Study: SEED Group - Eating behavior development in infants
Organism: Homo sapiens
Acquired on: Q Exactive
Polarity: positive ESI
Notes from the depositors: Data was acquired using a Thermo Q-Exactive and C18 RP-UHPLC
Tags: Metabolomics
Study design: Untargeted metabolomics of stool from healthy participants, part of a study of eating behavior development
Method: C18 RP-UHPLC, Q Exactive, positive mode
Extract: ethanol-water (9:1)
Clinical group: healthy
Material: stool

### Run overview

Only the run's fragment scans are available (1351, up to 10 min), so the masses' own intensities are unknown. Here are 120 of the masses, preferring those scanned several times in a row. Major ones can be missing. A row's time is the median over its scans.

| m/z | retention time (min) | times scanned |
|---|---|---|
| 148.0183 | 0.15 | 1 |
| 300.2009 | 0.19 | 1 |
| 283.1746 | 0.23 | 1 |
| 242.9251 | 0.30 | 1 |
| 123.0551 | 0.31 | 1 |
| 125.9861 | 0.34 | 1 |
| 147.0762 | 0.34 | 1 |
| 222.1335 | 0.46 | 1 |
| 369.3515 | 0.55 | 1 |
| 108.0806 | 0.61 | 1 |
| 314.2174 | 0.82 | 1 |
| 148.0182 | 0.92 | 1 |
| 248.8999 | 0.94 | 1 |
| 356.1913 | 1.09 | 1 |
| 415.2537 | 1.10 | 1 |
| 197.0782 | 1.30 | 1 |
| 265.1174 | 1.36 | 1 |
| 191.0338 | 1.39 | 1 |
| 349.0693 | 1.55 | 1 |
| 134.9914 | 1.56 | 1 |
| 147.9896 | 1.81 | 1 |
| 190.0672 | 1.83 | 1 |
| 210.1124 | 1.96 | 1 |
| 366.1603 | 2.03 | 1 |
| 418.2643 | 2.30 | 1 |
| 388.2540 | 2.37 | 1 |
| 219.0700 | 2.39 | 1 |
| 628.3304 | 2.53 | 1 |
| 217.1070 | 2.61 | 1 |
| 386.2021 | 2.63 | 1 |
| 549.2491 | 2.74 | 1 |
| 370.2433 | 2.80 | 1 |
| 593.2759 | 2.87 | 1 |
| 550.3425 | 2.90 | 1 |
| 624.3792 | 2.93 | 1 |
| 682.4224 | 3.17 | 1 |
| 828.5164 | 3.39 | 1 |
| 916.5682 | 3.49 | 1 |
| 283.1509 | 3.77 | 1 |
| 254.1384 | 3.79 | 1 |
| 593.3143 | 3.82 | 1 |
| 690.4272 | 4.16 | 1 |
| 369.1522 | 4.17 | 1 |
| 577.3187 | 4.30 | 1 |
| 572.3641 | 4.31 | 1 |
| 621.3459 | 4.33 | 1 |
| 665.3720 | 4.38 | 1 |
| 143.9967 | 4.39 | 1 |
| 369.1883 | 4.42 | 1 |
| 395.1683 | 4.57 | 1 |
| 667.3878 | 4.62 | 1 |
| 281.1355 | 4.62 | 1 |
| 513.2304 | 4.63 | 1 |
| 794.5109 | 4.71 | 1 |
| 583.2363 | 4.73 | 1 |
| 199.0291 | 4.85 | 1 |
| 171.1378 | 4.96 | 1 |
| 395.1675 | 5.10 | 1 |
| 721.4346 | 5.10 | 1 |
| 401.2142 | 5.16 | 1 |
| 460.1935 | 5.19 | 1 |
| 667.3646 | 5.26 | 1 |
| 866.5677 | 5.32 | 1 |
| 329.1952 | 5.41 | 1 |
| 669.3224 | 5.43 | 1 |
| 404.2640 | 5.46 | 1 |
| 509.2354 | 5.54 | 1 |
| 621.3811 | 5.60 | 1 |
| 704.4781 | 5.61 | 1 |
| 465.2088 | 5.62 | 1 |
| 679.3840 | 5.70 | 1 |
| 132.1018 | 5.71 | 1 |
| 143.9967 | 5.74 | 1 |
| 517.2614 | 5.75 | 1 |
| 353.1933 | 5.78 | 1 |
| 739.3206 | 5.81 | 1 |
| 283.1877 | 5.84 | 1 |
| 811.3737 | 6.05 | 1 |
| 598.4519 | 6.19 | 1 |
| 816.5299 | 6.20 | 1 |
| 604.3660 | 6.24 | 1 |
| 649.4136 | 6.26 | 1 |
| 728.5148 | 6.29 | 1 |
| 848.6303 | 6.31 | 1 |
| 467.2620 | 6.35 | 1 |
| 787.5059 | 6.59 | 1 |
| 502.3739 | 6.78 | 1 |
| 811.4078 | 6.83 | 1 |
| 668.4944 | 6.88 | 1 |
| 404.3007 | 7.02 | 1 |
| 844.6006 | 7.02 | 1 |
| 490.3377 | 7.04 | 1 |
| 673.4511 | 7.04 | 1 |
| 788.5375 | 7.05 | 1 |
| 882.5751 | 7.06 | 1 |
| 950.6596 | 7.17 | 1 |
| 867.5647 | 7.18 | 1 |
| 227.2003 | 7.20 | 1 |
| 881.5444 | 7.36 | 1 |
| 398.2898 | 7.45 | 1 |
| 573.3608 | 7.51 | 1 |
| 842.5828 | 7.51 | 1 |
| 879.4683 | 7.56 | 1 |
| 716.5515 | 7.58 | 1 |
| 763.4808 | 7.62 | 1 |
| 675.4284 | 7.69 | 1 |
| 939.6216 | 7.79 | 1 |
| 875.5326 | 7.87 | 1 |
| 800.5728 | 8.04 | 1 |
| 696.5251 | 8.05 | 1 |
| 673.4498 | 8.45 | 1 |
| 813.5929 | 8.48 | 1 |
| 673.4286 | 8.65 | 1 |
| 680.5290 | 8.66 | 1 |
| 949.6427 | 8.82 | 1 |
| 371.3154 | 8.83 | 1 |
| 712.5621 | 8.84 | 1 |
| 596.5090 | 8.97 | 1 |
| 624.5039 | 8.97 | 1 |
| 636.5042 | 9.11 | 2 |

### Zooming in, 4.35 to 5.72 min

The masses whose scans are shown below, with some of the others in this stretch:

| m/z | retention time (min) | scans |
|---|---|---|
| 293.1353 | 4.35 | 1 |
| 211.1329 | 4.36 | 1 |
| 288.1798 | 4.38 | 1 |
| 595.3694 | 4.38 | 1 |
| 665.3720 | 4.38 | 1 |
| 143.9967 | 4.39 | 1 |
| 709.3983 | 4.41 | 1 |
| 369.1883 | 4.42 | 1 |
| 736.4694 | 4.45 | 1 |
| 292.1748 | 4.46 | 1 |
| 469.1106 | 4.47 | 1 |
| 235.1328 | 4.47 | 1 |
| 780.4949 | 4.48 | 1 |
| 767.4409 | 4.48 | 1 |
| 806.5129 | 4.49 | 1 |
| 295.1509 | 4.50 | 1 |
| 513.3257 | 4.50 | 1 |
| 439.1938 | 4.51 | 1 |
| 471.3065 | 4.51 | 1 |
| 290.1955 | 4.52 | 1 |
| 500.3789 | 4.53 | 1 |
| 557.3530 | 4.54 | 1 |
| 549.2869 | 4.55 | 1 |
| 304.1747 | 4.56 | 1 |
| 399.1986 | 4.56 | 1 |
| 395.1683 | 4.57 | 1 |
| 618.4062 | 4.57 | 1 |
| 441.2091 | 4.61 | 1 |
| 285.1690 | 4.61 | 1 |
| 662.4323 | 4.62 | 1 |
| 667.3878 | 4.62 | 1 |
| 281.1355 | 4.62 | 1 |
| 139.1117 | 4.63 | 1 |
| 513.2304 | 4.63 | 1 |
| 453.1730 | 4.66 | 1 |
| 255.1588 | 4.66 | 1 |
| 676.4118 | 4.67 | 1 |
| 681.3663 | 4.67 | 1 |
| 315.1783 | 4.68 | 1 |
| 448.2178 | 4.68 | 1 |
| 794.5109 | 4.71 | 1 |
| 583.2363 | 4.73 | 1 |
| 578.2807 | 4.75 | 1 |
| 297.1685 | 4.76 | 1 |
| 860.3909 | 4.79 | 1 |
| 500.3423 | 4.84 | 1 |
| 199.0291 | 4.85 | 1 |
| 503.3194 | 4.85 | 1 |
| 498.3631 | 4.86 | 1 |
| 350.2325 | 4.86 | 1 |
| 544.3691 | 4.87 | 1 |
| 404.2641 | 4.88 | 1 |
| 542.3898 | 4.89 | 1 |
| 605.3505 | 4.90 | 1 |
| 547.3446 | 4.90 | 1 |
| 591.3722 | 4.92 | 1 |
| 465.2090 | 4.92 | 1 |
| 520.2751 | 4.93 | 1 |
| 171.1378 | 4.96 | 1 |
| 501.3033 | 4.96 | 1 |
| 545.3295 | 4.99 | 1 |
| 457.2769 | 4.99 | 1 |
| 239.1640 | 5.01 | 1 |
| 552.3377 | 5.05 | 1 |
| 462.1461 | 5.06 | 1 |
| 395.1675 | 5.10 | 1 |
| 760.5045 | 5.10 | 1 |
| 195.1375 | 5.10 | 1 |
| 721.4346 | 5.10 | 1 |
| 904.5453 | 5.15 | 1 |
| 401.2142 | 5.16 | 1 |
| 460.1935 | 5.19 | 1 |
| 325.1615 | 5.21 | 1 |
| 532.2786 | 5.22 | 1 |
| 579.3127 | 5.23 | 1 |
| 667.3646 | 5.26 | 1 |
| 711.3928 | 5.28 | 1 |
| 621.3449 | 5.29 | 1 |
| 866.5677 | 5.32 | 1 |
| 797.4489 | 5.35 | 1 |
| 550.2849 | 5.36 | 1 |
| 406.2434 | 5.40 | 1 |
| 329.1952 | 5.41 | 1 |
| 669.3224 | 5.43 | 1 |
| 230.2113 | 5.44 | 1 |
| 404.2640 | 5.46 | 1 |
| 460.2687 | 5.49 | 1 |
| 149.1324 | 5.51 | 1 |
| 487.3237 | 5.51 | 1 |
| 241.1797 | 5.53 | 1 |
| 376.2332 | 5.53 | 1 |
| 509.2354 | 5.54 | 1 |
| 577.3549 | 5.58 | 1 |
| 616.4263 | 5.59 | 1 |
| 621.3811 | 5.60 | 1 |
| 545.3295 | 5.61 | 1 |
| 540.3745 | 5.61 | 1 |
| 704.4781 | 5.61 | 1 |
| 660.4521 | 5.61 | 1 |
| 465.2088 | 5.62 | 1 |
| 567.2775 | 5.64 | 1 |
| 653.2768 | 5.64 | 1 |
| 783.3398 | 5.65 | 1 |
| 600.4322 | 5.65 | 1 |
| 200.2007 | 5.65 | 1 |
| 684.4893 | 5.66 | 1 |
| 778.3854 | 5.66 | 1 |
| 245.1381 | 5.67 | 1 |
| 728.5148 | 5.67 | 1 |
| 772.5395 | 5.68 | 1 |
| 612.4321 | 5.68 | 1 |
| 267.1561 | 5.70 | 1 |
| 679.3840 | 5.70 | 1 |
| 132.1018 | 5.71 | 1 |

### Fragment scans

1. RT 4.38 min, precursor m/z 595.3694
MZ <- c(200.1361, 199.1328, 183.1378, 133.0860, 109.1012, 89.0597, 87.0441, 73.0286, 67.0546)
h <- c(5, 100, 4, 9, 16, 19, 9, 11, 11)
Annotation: Candidate ion formulas, none certain: C29H55O12+, score 0.61; C30H51N4O8+, score 0.13. If right, neutral C29H54O12, [M+H]+. Assuming C29H55O12+: fragment formulas: 199.1328 C11H19O3+, 183.1378 C11H19O2+, 109.1012 C8H13+, 89.0597 C4H9O2+, 87.0441 C4H7O2+, 73.0286 C3H5O2+, 67.0546 C5H7+. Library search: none.

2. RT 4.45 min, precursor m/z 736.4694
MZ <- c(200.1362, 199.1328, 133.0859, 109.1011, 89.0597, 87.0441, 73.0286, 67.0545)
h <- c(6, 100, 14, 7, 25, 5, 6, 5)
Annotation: Best ion formula, uncertain: C33H70NO16+. This ion alone may not settle the call.
Assigned peaks:
  199.1328 = C11H19O3+
  109.1011 = C8H13+
  89.0597 = C4H9O2+
  87.0441 = C4H7O2+
  73.0286 = C3H5O2+
  67.0545 = C5H7+

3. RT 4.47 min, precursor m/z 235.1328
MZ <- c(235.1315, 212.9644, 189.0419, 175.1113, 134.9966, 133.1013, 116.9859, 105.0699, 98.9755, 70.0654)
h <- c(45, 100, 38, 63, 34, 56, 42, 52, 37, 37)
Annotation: Mass differences fit C2H4O2 to 175.1113. Low-mass fragments fit 105.0699 C8H9+, 70.0654 C4H8N+. Commonly read as 70.0654 (proline immonium), though other structures fit. No confident formula. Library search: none.

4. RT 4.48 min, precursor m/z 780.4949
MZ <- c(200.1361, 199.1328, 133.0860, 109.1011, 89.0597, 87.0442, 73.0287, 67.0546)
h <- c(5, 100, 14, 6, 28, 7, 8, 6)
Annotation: Low-mass fragments fit 109.1011 C8H13+, 89.0597 C4H9O2+, 87.0442 C4H7O2+, 73.0287 C3H5O2+, 67.0546 C5H7+. Commonly read as 89.0597 (polyethylene glycol unit), though other structures fit. No confident formula. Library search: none.

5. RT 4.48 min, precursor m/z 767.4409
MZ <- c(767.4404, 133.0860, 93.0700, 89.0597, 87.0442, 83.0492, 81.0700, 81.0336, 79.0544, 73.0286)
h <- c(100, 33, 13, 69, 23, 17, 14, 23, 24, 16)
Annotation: Low-mass fragments fit 93.0700 C7H9+, 89.0597 C4H9O2+, 87.0442 C4H7O2+, 83.0492 C5H7O+, 81.0700 C6H9+, 81.0336 C5H5O+, 79.0544 C6H7+, 73.0286 C3H5O2+. Commonly read as 89.0597 (polyethylene glycol unit), though other structures fit. No confident formula. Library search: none.

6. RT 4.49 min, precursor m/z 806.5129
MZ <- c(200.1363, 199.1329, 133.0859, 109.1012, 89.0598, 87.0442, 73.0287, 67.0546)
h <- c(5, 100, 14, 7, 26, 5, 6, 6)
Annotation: Low-mass fragments fit 109.1012 C8H13+, 89.0598 C4H9O2+, 73.0287 C3H5O2+, 67.0546 C5H7+. Commonly read as 89.0598 (polyethylene glycol unit), though other structures fit. No confident formula. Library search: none.

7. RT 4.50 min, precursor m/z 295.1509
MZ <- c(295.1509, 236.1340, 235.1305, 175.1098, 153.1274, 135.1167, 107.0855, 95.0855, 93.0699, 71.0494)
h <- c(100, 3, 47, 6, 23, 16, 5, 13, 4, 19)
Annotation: Best ion formula, uncertain: C14H24NaO5+. This ion alone may not settle the call.
Assigned peaks:
  295.1509 = precursor
  235.1305 = C12H20NaO3+ (loss of C2H4O2)
  175.1098 = C10H16NaO+ (loss of C4H8O4)
  153.1274 = C10H17O+ (loss of C4H7NaO4)
  135.1167 = C10H15+ (loss of C4H9NaO5)
  107.0855 = C8H11+ (loss of C6H13NaO5)
  95.0855 = C7H11+
  93.0699 = C7H9+
  71.0494 = C4H7O+

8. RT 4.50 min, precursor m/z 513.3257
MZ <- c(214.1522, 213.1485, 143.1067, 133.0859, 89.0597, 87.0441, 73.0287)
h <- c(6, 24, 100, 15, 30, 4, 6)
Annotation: [M+H]+ of C24H48O11; best candidate, uncertain: CCCCCC(=O)OCCOCCOCCOCCOCCOCCOCCOCCOCCO.
Structure candidates for C24H48O11 [M+H]+, most likely first:
  CCCCCC(=O)OCCOCCOCCOCCOCCOCCOCCOCCOCCO, p=0.55
  other, p=0.45
Assigned peaks:
  213.1485 = C12H21O3+
  143.1067 = C8H15O2+
  89.0597 = C4H9O2+
  87.0441 = C4H7O2+
  73.0287 = C3H5O2+

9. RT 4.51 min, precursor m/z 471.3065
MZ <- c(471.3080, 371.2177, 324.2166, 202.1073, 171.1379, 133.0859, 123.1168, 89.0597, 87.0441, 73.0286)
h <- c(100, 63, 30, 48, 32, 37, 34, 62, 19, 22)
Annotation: Best ion formula, uncertain: C27H44NaO5+. This ion alone may not settle the call.
Assigned peaks:
  471.3080 = precursor
  371.2177 = C21H32NaO4+ (loss of C6H12O)
  171.1379 = C10H19O2+
  123.1168 = C9H15+
  87.0441 = C4H7O2+
  73.0286 = C3H5O2+

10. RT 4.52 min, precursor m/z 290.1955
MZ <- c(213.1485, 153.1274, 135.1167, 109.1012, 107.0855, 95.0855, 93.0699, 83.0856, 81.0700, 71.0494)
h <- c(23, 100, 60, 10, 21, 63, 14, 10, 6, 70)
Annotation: Likely formula C14H24O5 ([M+NH4]+, ion C14H28NO5+).
Assigned peaks:
  213.1485 = C12H21O3+ (loss of C2H7NO2)
  153.1274 = C10H17O+ (loss of C4H11NO4)
  135.1167 = C10H15+
  109.1012 = C8H13+ (loss of C6H15NO5)
  107.0855 = C8H11+
  95.0855 = C7H11+ (loss of C7H17NO5)
  93.0699 = C7H9+
  83.0856 = C6H11+
  81.0700 = C6H9+
  71.0494 = C4H7O+

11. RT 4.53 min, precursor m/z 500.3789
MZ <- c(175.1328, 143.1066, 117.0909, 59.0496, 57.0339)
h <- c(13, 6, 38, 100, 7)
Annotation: Likely PPG (8), CC(O)COC(C)COC(C)COC(C)COC(C)COC(C)COC(C)COC(C)CO (C24H50O9, [M+NH4]+). Likely class: Organooxygen compounds.
Structure candidates for C24H50O9 [M+NH4]+, most likely first:
  PPG (8), CC(O)COC(C)COC(C)COC(C)COC(C)COC(C)COC(C)COC(C)CO, p=0.72
  CC(O)COC(C)COC(C)COC(C)COCC(C)OCC(C)OCC(C)OCC(C)O, p=0.06
  other, p=0.22
Assigned peaks:
  175.1328 = C9H19O3+
  143.1066 = C8H15O2+
  117.0909 = C6H13O2+
  59.0496 = C3H7O+
  57.0339 = C3H5O+

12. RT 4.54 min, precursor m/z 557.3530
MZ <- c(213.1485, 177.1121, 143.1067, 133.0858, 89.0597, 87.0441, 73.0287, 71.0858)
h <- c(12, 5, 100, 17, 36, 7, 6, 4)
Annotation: Likely CCCCCC(=O)OCCOCCOCCOCCOCCOCCOCCOCCOCCOCCO (C26H52O12, [M+H]+). Likely class: Fatty Acyls.
Structure candidates for C26H52O12 [M+H]+, most likely first:
  CCCCCC(=O)OCCOCCOCCOCCOCCOCCOCCOCCOCCOCCO, p=0.74
  other, p=0.26
Assigned peaks:
  213.1485 = C12H21O3+
  143.1067 = C8H15O2+ from *CCOC(=O)CCCCC
  89.0597 = C4H9O2+ from *CCOCCO
  87.0441 = C4H7O2+
  73.0287 = C3H5O2+
  71.0858 = C5H11+ from *CCCCC

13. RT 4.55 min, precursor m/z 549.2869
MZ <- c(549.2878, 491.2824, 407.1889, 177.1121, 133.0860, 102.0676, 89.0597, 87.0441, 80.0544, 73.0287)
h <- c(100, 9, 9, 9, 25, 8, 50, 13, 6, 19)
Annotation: [M+Na]+ of C24H46O12; best candidate, uncertain: CCCCCC(=O)OCCOCCOCCOCCOCCOCCOCCOCCOCC(=O)O. Likely class: Carboxylic acids and derivatives. This ion alone may not settle the call.
Assigned peaks:
  549.2878 = precursor
  491.2824 = C22H44NaO10+ (loss of C2H2O2)
  407.1889 = C16H32NaO10+ (loss of C8H14O2)
  89.0597 = C4H9O2+
  87.0441 = C4H7O2+
  73.0287 = C3H5O2+

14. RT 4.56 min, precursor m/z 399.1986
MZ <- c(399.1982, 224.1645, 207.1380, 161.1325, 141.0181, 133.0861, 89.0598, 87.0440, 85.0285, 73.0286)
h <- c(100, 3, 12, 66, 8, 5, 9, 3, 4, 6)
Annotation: Best ion formula, uncertain: C18H32NaO8+. This ion alone may not settle the call.
Assigned peaks:
  399.1982 = precursor
  207.1380 = C13H19O2+
  161.1325 = C12H17+
  141.0181 = C6H5O4+
  89.0598 = C4H9O2+
  87.0440 = C4H7O2+
  85.0285 = C4H5O2+
  73.0286 = C3H5O2+

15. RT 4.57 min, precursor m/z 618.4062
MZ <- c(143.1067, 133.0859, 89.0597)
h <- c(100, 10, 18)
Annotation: Likely CCCCCC(=O)OCCOCCOCCOCCOCCOCCOCCOCCOCCOCCOCCO (C28H56O13, [M+NH4]+).
Structure candidates for C28H56O13 [M+NH4]+, most likely first:
  CCCCCC(=O)OCCOCCOCCOCCOCCOCCOCCOCCOCCOCCOCCO, p=0.72
  CCC(C)(C)C(=O)OCCOCCOCCOCCOCCOCCOCCOCCOCCOCCOCCO, p=0.03
  other, p=0.25
Assigned peaks:
  143.1067 = C8H15O2+ from *CCOC(=O)CCCCC
  89.0597 = C4H9O2+ from *CCOCCO

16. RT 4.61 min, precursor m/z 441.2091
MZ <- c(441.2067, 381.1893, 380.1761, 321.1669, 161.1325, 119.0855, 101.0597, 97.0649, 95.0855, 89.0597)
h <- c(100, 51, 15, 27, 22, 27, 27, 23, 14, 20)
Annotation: Mass differences fit C2H4O2 to 381.1893. Low-mass fragments fit 161.1325 C12H17+, 119.0855 C9H11+, 101.0597 C5H9O2+, 97.0649 C6H9O+, 95.0855 C7H11+, 89.0597 C4H9O2+. Commonly read as 89.0597 (polyethylene glycol unit), though other structures fit. Candidate ion formulas, none certain: C20H34NaO9+, score 0.26. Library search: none.

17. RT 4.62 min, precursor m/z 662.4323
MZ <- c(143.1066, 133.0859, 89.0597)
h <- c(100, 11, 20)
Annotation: Likely CCCCCC(=O)OCCOCCOCCOCCOCCOCCOCCOCCOCCOCCOCCOCCO (C30H60O14, [M+NH4]+). Likely class: Fatty Acyls.
Structure candidates for C30H60O14 [M+NH4]+, most likely first:
  CCCCCC(=O)OCCOCCOCCOCCOCCOCCOCCOCCOCCOCCOCCOCCO, p=0.74
  other, p=0.26
Assigned peaks:
  143.1066 = C8H15O2+ from *CCOC(=O)CCCCC
  89.0597 = C4H9O2+ from *CCOCCO

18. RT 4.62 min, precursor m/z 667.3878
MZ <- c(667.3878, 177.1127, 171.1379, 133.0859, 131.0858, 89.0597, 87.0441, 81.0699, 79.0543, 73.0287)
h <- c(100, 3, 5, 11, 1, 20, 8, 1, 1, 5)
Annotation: Elutes with scan 17, and the two masses fit one molecule, C30H60O14, as [M+NH4]+ there and [M+Na]+ here. [M+Na]+ of C30H60O14; best candidate, uncertain: CCCCCC(=O)OCCOCCOCCOCCOCCOCCOCCOCCOCCOCCOCCOCCO. This ion alone may not settle the call.
Assigned peaks:
  667.3878 = precursor
  171.1379 = C10H19O2+
  131.0858 = C10H11+
  89.0597 = C4H9O2+
  87.0441 = C4H7O2+
  81.0699 = C6H9+
  79.0543 = C6H7+
  73.0287 = C3H5O2+

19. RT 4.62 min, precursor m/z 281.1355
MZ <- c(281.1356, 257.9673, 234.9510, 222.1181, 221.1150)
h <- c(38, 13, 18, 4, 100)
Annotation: Reads as metal adduct ion.

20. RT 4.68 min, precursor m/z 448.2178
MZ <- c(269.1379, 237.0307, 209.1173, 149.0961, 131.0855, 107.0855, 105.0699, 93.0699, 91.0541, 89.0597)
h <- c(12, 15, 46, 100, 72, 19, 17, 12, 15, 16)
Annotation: Likely formula C20H30O10 ([M+NH4]+, ion C20H34NO10+).
Structure candidates for C20H30O10 [M+NH4]+, most likely first:
  CC(=O)OC(C)CC(CC(CC1CC(OC(C)=O)CC(=O)O1)OC(C)=O)OC(C)=O, p=0.07
  CC(=O)OCC1C(COC(C)=O)C(COC(C)=O)C(COC(C)=O)C1COC(C)=O, p=0.07
  other, p=0.86
Assigned peaks:
  269.1379 = C14H21O5+ (loss of C6H13NO5)
  209.1173 = C12H17O3+
  149.0961 = C10H13O+
  131.0855 = C10H11+
  107.0855 = C8H11+
  105.0699 = C8H9+
  93.0699 = C7H9+
  91.0541 = C7H7+
  89.0597 = C4H9O2+

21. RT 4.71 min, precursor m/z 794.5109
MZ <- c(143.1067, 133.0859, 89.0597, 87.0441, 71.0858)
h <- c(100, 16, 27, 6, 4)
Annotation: Likely formula C36H72O17 ([M+NH4]+, ion C36H76NO17+).
Structure candidates for C36H72O17 [M+NH4]+, most likely first:
  CCCCCC(=O)OCCOCCOCCOCCOCCOCCOCCOCCOCCOCCOCCOCCOCCOCCOCCO (in silico), p=0.15
  CCC(C)(C)C(=O)OCCOCCOCCOCCOCCOCCOCCOCCOCCOCCOCCOCCOCCOCCOCCO, p=0.07
  other, p=0.78
Assigned peaks:
  143.1067 = C8H15O2+
  89.0597 = C4H9O2+
  87.0441 = C4H7O2+
  71.0858 = C5H11+

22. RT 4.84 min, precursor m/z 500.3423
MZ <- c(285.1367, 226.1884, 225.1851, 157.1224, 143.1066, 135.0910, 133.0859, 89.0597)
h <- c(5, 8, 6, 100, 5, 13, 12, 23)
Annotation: Likely formula C23H46O10 ([M+NH4]+, ion C23H50NO10+).
Structure candidates for C23H46O10 [M+NH4]+, most likely first:
  CCCCCCC(=O)OCCOCCOCCOCCOCCOCCOCCOCCO, p=0.43
  other, p=0.57
Assigned peaks:
  225.1851 = C14H25O2+
  157.1224 = C9H17O2+
  143.1066 = C8H15O2+
  89.0597 = C4H9O2+

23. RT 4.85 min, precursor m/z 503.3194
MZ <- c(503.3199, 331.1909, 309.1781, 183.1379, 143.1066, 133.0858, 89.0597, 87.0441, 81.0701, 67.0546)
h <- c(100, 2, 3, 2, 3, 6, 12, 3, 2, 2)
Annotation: Likely formula C24H48O9 ([M+Na]+, ion C24H48NaO9+). Likely class: Fatty Acyls. This ion alone may not settle the call.
Assigned peaks:
  503.3199 = precursor
  183.1379 = C11H19O2+
  143.1066 = C8H15O2+
  89.0597 = C4H9O2+
  87.0441 = C4H7O2+
  81.0701 = C6H9+
  67.0546 = C5H7+

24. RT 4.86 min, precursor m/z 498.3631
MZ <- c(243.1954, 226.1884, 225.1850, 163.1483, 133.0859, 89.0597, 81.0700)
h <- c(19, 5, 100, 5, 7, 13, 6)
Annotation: Comes out with scan 23, and together they fit one molecule, C24H48O9, as [M+Na]+ there and [M+NH4]+ here. The ion is then C24H52NO9+.
Assigned peaks:
  243.1954 = C14H27O3+
  225.1850 = C14H25O2+
  163.1483 = C12H19+
  89.0597 = C4H9O2+
  81.0700 = C6H9+

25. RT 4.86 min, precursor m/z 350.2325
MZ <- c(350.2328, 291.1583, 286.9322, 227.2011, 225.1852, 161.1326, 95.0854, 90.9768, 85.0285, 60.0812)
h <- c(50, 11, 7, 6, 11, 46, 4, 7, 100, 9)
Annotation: The ion is C20H32NO4+. Likely class: Fatty Acyls.
Assigned peaks:
  350.2328 = precursor
  291.1583 = C17H23O4+ (loss of C3H9N)
  227.2011 = C14H27O2+ (loss of C6H5NO2)
  225.1852 = C14H25O2+ (loss of C6H7NO2)
  161.1326 = C12H17+ (loss of C8H15NO4)
  95.0854 = C7H11+
  85.0285 = C4H5O2+
  60.0812 = C3H10N+

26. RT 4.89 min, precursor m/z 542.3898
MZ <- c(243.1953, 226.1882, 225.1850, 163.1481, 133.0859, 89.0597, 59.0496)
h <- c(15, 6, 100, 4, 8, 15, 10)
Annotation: Likely formula C26H52O10 ([M+NH4]+, ion C26H56NO10+). Likely class: Fatty Acyls.
Structure candidates for C26H52O10 [M+NH4]+, most likely first:
  O=C(CCCCCCCCCCCO)OCCOCCOCCOCCOCCOCCOCCO (in silico), p=0.12
  other, p=0.88
Assigned peaks:
  243.1953 = C14H27O3+
  225.1850 = C14H25O2+
  163.1481 = C12H19+
  89.0597 = C4H9O2+
  59.0496 = C3H7O+

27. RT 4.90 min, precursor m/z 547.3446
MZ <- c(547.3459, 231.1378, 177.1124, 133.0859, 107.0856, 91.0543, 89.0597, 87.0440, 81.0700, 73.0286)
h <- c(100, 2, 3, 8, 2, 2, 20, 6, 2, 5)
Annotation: Appears at about the same time as scan 26, and the two masses fit one molecule, C26H52O10, as [M+NH4]+ there and [M+Na]+ here. The ion is then C26H52NaO10+.
Assigned peaks:
  547.3459 = precursor
  231.1378 = C15H19O2+
  107.0856 = C8H11+
  91.0543 = C7H7+
  89.0597 = C4H9O2+
  87.0440 = C4H7O2+
  81.0700 = C6H9+
  73.0286 = C3H5O2+

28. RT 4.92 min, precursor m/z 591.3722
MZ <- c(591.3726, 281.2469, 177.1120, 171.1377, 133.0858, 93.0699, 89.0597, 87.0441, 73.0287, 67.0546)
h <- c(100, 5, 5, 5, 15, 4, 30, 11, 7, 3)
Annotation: Likely formula C28H56O11 ([M+Na]+, ion C28H56NaO11+). Likely class: Fatty Acyls. This ion alone may not settle the call.
Assigned peaks:
  591.3726 = precursor
  281.2469 = C18H33O2+
  171.1377 = C10H19O2+
  93.0699 = C7H9+
  89.0597 = C4H9O2+
  87.0441 = C4H7O2+
  73.0287 = C3H5O2+
  67.0546 = C5H7+

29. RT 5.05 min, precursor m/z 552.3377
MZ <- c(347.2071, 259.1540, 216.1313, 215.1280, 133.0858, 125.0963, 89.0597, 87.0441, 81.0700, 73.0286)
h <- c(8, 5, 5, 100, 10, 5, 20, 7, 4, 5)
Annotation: Likely formula C26H46O11 ([M+NH4]+, ion C26H50NO11+).
Structure candidates for C26H46O11 [M+NH4]+, most likely first:
  O=C(O)CCCCCCCC(=O)OCCOCCOCCOCCOC(=O)CCCCCCCC(=O)O (in silico), p=0.13
  other, p=0.87
Assigned peaks:
  347.2071 = C17H31O7+
  259.1540 = C13H23O5+
  215.1280 = C11H19O4+
  125.0963 = C8H13O+
  89.0597 = C4H9O2+
  87.0441 = C4H7O2+
  81.0700 = C6H9+
  73.0286 = C3H5O2+

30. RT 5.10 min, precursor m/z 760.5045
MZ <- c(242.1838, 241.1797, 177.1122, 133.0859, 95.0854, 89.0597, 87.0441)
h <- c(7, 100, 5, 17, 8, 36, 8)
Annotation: Likely formula C36H70O15 ([M+NH4]+, ion C36H74NO15+).
Assigned peaks:
  241.1797 = C14H25O3+
  95.0854 = C7H11+
  89.0597 = C4H9O2+
  87.0441 = C4H7O2+

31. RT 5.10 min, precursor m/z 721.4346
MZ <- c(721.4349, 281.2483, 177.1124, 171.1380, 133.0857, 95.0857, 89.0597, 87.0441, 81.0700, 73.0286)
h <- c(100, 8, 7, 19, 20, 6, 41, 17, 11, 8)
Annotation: Likely formula C34H66O14 ([M+Na]+, ion C34H66NaO14+). This ion alone may not settle the call.
Assigned peaks:
  721.4349 = precursor
  281.2483 = C18H33O2+
  171.1380 = C10H19O2+
  95.0857 = C7H11+
  89.0597 = C4H9O2+
  87.0441 = C4H7O2+
  81.0700 = C6H9+
  73.0286 = C3H5O2+

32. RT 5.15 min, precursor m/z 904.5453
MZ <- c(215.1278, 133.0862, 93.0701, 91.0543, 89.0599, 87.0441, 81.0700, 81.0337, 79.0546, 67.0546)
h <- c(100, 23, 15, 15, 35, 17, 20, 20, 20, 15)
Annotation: Low-mass fragments fit 93.0701 C7H9+, 91.0543 C7H7+, 89.0599 C4H9O2+, 87.0441 C4H7O2+, 81.0700 C6H9+, 81.0337 C5H5O+, 79.0546 C6H7+, 67.0546 C5H7+. Commonly read as 91.0543 (benzyl or tropylium), 89.0599 (polyethylene glycol unit), though other structures fit. No confident formula. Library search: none.

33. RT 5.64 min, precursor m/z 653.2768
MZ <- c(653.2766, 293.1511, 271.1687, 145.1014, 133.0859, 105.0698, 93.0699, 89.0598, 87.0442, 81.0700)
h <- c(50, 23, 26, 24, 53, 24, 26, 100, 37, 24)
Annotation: Low-mass fragments fit 145.1014 C11H13+, 105.0698 C8H9+, 93.0699 C7H9+, 89.0598 C4H9O2+, 87.0442 C4H7O2+, 81.0700 C6H9+. Commonly read as 89.0598 (polyethylene glycol unit), though other structures fit. Candidate ion formulas, none certain: C25H50O17P+, score 0.17. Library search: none.

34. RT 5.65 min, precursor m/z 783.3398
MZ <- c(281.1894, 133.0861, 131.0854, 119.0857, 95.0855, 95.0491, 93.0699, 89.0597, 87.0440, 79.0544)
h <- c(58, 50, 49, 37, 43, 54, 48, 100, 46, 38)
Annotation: Low-mass fragments fit 131.0854 C10H11+, 119.0857 C9H11+, 95.0855 C7H11+, 95.0491 C6H7O+, 93.0699 C7H9+, 89.0597 C4H9O2+, 87.0440 C4H7O2+, 79.0544 C6H7+. Commonly read as 89.0597 (polyethylene glycol unit), though other structures fit. No confident formula. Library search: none.

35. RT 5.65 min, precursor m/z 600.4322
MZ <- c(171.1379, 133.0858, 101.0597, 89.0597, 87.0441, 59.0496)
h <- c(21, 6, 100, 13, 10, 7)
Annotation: Best ion formula, uncertain: C29H62NO11+.
Structure candidates for C29H58O11 [M+NH4]+, most likely first:
  CC(=O)OCC(C)OCC(C)OCC(C)OCC(C)OCC(C)OCC(C)OCC(C)OCC(C)OCC(C)O (in silico), p=0.09
  CCC(=O)OCCOCC(C)OCC(C)OCC(C)OCC(C)OCC(C)OCC(C)OCC(C)OCC(C)O (in silico), p=0.04
  other, p=0.87
Assigned peaks:
  171.1379 = C10H19O2+
  101.0597 = C5H9O2+
  89.0597 = C4H9O2+
  87.0441 = C4H7O2+
  59.0496 = C3H7O+

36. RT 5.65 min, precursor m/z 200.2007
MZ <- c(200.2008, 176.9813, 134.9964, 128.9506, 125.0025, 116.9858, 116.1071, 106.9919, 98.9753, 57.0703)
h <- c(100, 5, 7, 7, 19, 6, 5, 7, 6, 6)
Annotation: Likely formula C12H25NO ([M+H]+, ion C12H26NO+).

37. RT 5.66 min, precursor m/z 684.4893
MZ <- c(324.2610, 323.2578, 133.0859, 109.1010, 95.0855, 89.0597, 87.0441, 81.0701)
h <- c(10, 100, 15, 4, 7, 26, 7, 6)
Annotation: Candidate ion formulas, none certain: C34H70NO12+, score 0.55. If right, neutral C34H66O12, [M+NH4]+. Assuming C34H70NO12+: assigned product ions: 323.2578 C20H35O3+, 109.1010 C8H13+, 95.0855 C7H11+, 89.0597 C4H9O2+, 87.0441 C4H7O2+, 81.0701 C6H9+. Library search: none.

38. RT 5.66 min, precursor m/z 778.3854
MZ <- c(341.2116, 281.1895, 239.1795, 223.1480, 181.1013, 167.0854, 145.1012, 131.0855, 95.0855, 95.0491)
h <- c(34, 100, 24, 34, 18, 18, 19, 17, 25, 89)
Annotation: Best ion formula, uncertain: C36H60NO17+.
Assigned peaks:
  341.2116 = C22H29O3+
  281.1895 = C20H25O+
  239.1795 = C18H23+
  223.1480 = C17H19+
  181.1013 = C14H13+
  167.0854 = C13H11+
  145.1012 = C11H13+
  131.0855 = C10H11+
  95.0855 = C7H11+
  95.0491 = C6H7O+

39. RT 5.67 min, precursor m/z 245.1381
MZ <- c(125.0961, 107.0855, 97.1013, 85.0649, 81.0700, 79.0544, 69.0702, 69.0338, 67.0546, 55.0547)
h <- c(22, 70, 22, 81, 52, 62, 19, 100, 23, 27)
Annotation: Low-mass fragments fit 125.0961 C8H13O+, 107.0855 C8H11+, 97.1013 C7H13+, 85.0649 C5H9O+, 81.0700 C6H9+, 79.0544 C6H7+, 69.0702 C5H9+, 69.0338 C4H5O+, 67.0546 C5H7+, 55.0547 C4H7+. No confident formula. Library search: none.

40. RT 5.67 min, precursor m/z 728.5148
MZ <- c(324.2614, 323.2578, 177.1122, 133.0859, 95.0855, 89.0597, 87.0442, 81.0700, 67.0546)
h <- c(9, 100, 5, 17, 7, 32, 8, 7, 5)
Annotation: Best ion formula, uncertain: C36H74NO13+.
Assigned peaks:
  323.2578 = C20H35O3+
  95.0855 = C7H11+
  89.0597 = C4H9O2+
  87.0442 = C4H7O2+
  81.0700 = C6H9+
  67.0546 = C5H7+

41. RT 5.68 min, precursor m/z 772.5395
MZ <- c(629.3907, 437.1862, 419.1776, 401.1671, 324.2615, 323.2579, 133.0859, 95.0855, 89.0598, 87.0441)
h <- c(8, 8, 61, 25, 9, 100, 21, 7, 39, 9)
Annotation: Best ion formula, uncertain: C38H78NO14+. The call may need more than this one scan.
Assigned peaks:
  437.1862 = C15H33O14+
  401.1671 = C15H29O12+
  323.2579 = C20H35O3+
  95.0855 = C7H11+
  89.0598 = C4H9O2+
  87.0441 = C4H7O2+

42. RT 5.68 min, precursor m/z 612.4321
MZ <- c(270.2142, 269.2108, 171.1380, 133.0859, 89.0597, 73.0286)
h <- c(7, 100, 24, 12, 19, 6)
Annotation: Low-mass fragments fit 171.1380 C10H19O2+, 89.0597 C4H9O2+, 73.0286 C3H5O2+. Commonly read as 89.0597 (polyethylene glycol unit), though other structures fit. No confident formula. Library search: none.

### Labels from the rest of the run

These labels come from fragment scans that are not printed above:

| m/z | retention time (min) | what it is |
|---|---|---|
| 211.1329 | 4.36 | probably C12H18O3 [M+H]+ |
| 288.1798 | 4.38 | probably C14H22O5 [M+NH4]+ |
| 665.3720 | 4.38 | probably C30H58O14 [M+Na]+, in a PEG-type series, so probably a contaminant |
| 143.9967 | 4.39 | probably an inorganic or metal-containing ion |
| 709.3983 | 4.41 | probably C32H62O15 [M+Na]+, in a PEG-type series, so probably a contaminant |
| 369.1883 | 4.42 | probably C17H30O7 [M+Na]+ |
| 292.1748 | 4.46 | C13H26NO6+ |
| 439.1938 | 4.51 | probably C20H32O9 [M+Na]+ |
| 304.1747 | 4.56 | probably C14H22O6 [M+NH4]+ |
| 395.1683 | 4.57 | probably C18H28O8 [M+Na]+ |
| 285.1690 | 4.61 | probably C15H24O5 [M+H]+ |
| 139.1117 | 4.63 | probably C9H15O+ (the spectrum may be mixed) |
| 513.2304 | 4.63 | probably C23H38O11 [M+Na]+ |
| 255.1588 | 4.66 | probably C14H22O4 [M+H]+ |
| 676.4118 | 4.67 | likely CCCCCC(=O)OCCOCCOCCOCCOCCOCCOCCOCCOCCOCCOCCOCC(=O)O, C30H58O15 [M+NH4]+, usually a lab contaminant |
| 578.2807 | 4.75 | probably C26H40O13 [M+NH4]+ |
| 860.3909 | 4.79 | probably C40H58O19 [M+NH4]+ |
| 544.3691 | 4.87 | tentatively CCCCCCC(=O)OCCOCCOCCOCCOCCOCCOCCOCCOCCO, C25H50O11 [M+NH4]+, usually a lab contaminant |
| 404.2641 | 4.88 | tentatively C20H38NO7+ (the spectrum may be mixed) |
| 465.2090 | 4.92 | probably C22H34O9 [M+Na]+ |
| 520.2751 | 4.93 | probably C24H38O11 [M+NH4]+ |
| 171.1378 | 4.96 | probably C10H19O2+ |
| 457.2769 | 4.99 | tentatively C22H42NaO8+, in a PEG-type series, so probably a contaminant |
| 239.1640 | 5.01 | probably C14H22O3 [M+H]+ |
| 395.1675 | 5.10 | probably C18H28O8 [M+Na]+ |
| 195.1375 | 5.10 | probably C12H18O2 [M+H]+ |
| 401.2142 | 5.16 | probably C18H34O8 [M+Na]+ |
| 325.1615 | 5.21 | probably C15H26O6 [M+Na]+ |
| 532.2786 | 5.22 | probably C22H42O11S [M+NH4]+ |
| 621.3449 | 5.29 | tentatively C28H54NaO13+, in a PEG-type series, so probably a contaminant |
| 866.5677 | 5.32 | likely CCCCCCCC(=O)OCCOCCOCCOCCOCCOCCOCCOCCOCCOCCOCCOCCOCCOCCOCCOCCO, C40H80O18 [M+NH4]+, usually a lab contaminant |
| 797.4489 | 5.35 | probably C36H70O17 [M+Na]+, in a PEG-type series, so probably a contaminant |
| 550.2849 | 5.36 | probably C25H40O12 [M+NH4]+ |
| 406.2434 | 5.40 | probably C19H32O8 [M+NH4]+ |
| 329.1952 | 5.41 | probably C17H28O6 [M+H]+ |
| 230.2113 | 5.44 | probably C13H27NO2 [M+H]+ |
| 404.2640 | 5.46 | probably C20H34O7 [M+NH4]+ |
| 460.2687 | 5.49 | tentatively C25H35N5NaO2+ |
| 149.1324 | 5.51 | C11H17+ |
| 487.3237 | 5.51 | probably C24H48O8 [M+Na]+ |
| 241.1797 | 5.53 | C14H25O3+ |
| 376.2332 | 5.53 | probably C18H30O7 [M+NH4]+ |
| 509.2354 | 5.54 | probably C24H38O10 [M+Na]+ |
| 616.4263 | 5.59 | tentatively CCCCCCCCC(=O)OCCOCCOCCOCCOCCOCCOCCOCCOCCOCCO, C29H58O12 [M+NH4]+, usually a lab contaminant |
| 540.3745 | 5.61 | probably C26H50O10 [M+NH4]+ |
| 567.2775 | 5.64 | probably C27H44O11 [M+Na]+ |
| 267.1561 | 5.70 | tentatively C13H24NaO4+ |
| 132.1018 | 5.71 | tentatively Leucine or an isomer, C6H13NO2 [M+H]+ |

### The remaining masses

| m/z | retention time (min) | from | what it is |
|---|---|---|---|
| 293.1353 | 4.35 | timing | probably [M+Na]+ of the molecule that gives 288.1798 (C14H22O5) |
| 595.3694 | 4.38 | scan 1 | not assigned |
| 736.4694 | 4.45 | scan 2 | tentatively C33H70NO16+ |
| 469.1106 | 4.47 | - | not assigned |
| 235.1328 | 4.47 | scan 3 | not assigned |
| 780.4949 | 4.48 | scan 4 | not assigned |
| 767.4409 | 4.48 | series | probably a PEG-type polymer or detergent, one of a series with steps of C2H4O |
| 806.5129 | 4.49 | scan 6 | not assigned |
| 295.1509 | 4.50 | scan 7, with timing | probably [M+Na]+ of the molecule that gives 290.1955 (C14H24O5) |
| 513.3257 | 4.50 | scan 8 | tentatively CCCCCC(=O)OCCOCCOCCOCCOCCOCCOCCOCCOCCO, C24H48O11 [M+H]+, usually a lab contaminant |
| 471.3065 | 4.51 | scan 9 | tentatively C27H44NaO5+ |
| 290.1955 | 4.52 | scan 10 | probably C14H24O5 [M+NH4]+ |
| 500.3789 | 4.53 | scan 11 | likely PPG (8), C24H50O9 [M+NH4]+, usually a lab contaminant |
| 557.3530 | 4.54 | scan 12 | likely CCCCCC(=O)OCCOCCOCCOCCOCCOCCOCCOCCOCCOCCO, C26H52O12 [M+H]+, usually a lab contaminant |
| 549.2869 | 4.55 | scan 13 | tentatively CCCCCC(=O)OCCOCCOCCOCCOCCOCCOCCOCCOCC(=O)O, C24H46O12 [M+Na]+, usually a lab contaminant |
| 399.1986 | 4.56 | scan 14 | tentatively C18H32NaO8+ |
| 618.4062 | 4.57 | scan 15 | likely CCCCCC(=O)OCCOCCOCCOCCOCCOCCOCCOCCOCCOCCOCCO, C28H56O13 [M+NH4]+, usually a lab contaminant |
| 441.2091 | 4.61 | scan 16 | not assigned |
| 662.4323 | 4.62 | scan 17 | likely CCCCCC(=O)OCCOCCOCCOCCOCCOCCOCCOCCOCCOCCOCCOCCO, C30H60O14 [M+NH4]+, usually a lab contaminant |
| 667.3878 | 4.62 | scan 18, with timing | probably [M+Na]+ of the molecule that gives 662.4323 (C30H60O14), usually a lab contaminant |
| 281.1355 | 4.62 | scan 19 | probably a metal adduct ion |
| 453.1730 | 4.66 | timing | probably [M+Na]+ of the molecule that gives 448.2178 (C20H30O10) |
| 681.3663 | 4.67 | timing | probably [M+Na]+ of the molecule that gives 676.4118 (C30H58O15), usually a lab contaminant |
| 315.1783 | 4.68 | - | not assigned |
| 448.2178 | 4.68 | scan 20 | probably C20H30O10 [M+NH4]+ |
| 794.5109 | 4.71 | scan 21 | probably C36H72O17 [M+NH4]+ |
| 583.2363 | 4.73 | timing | probably [M+Na]+ of the molecule that gives 578.2807 (C26H40O13) |
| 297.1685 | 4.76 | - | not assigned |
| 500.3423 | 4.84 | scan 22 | probably C23H46O10 [M+NH4]+ |
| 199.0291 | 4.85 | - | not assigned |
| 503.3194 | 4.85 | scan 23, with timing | probably [M+Na]+ of the molecule that gives 498.3631 (C24H48O9), in a PEG-type series, so probably a contaminant |
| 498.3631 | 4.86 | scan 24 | probably C24H48O9 [M+NH4]+, in a PEG-type series, so probably a contaminant |
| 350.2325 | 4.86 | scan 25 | C20H32NO4+ |
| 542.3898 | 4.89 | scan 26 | probably C26H52O10 [M+NH4]+, in a PEG-type series, so probably a contaminant |
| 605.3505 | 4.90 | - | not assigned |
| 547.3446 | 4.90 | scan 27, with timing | probably [M+Na]+ of the molecule that gives 542.3898 (C26H52O10), in a PEG-type series, so probably a contaminant |
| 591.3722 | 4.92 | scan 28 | probably C28H56O11 [M+Na]+, in a PEG-type series, so probably a contaminant |
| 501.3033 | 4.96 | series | probably a PEG-type polymer or detergent, one of a series with steps of C2H4O |
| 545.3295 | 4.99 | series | probably a PEG-type polymer or detergent, one of a series with steps of C2H4O |
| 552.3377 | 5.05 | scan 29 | probably C26H46O11 [M+NH4]+ |
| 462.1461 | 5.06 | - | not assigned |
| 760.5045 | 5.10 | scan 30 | probably C36H70O15 [M+NH4]+, in a PEG-type series, so probably a contaminant |
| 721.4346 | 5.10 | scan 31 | probably C34H66O14 [M+Na]+ |
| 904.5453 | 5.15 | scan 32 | not assigned |
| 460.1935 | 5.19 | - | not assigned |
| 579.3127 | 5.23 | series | probably a PEG-type polymer or detergent, one of a series with steps of C2H4O |
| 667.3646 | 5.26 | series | probably a PEG-type polymer or detergent, one of a series with steps of C2H4O |
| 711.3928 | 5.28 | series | probably a PEG-type polymer or detergent, one of a series with steps of C2H4O |
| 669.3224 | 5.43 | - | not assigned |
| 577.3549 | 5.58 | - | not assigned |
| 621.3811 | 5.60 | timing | probably [M+Na]+ of the molecule that gives 616.4263 (tentatively CCCCCCCCC(=O)OCCOCCOCCOCCOCCOCCOCCOCCOCCOCCO), usually a lab contaminant |
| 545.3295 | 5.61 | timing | probably [M+Na]+ of the molecule that gives 540.3745 (C26H50O10) |
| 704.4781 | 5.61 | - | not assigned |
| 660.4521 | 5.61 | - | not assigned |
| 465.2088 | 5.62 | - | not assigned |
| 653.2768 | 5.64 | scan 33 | not assigned |
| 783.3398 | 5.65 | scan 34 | not assigned |
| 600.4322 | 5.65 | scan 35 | tentatively C29H62NO11+ |
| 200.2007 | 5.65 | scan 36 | probably C12H25NO [M+H]+ |
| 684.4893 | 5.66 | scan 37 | not assigned |
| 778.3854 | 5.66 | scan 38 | tentatively C36H60NO17+ |
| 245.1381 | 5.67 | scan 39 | not assigned |
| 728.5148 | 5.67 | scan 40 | tentatively C36H74NO13+ |
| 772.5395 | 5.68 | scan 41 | tentatively C38H78NO14+ |
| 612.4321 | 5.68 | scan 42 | not assigned |
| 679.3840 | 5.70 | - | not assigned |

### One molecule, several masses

- At 4.38 min, 2 masses probably come from one molecule, C14H22O5: 288.1798 [M+NH4]+ and 293.1353 [M+Na]+.
- At 4.52 min, 2 masses probably come from one molecule, C14H24O5: 290.1955 [M+NH4]+ and 295.1509 [M+Na]+.
- At 4.62 min, 2 masses probably come from one molecule, likely CCCCCC(=O)OCCOCCOCCOCCOCCOCCOCCOCCOCCOCCOCCOCCO (C30H60O14), usually a lab contaminant: 662.4323 [M+NH4]+ and 667.3878 [M+Na]+.
- At 4.67 min, 2 masses probably come from one molecule, likely CCCCCC(=O)OCCOCCOCCOCCOCCOCCOCCOCCOCCOCCOCCOCC(=O)O (C30H58O15), usually a lab contaminant: 676.4118 [M+NH4]+ and 681.3663 [M+Na]+.
- At 4.68 min, 2 masses probably come from one molecule, C20H30O10: 448.2178 [M+NH4]+ and 453.1730 [M+Na]+.
- At 4.75 min, 2 masses probably come from one molecule, C26H40O13: 578.2807 [M+NH4]+ and 583.2363 [M+Na]+.
- At 4.86 min, 2 masses probably come from one molecule, C24H48O9, in a PEG-type series, so probably a contaminant: 498.3631 [M+NH4]+ and 503.3194 [M+Na]+.
- At 4.89 min, 2 masses probably come from one molecule, C26H52O10, in a PEG-type series, so probably a contaminant: 542.3898 [M+NH4]+ and 547.3446 [M+Na]+.
- At 5.59 min, 2 masses probably come from one molecule, tentatively CCCCCCCCC(=O)OCCOCCOCCOCCOCCOCCOCCOCCOCCOCCO (C29H58O12), usually a lab contaminant: 616.4263 [M+NH4]+ and 621.3811 [M+Na]+.
- At 5.61 min, 2 masses probably come from one molecule, C26H50O10: 540.3745 [M+NH4]+ and 545.3295 [M+Na]+.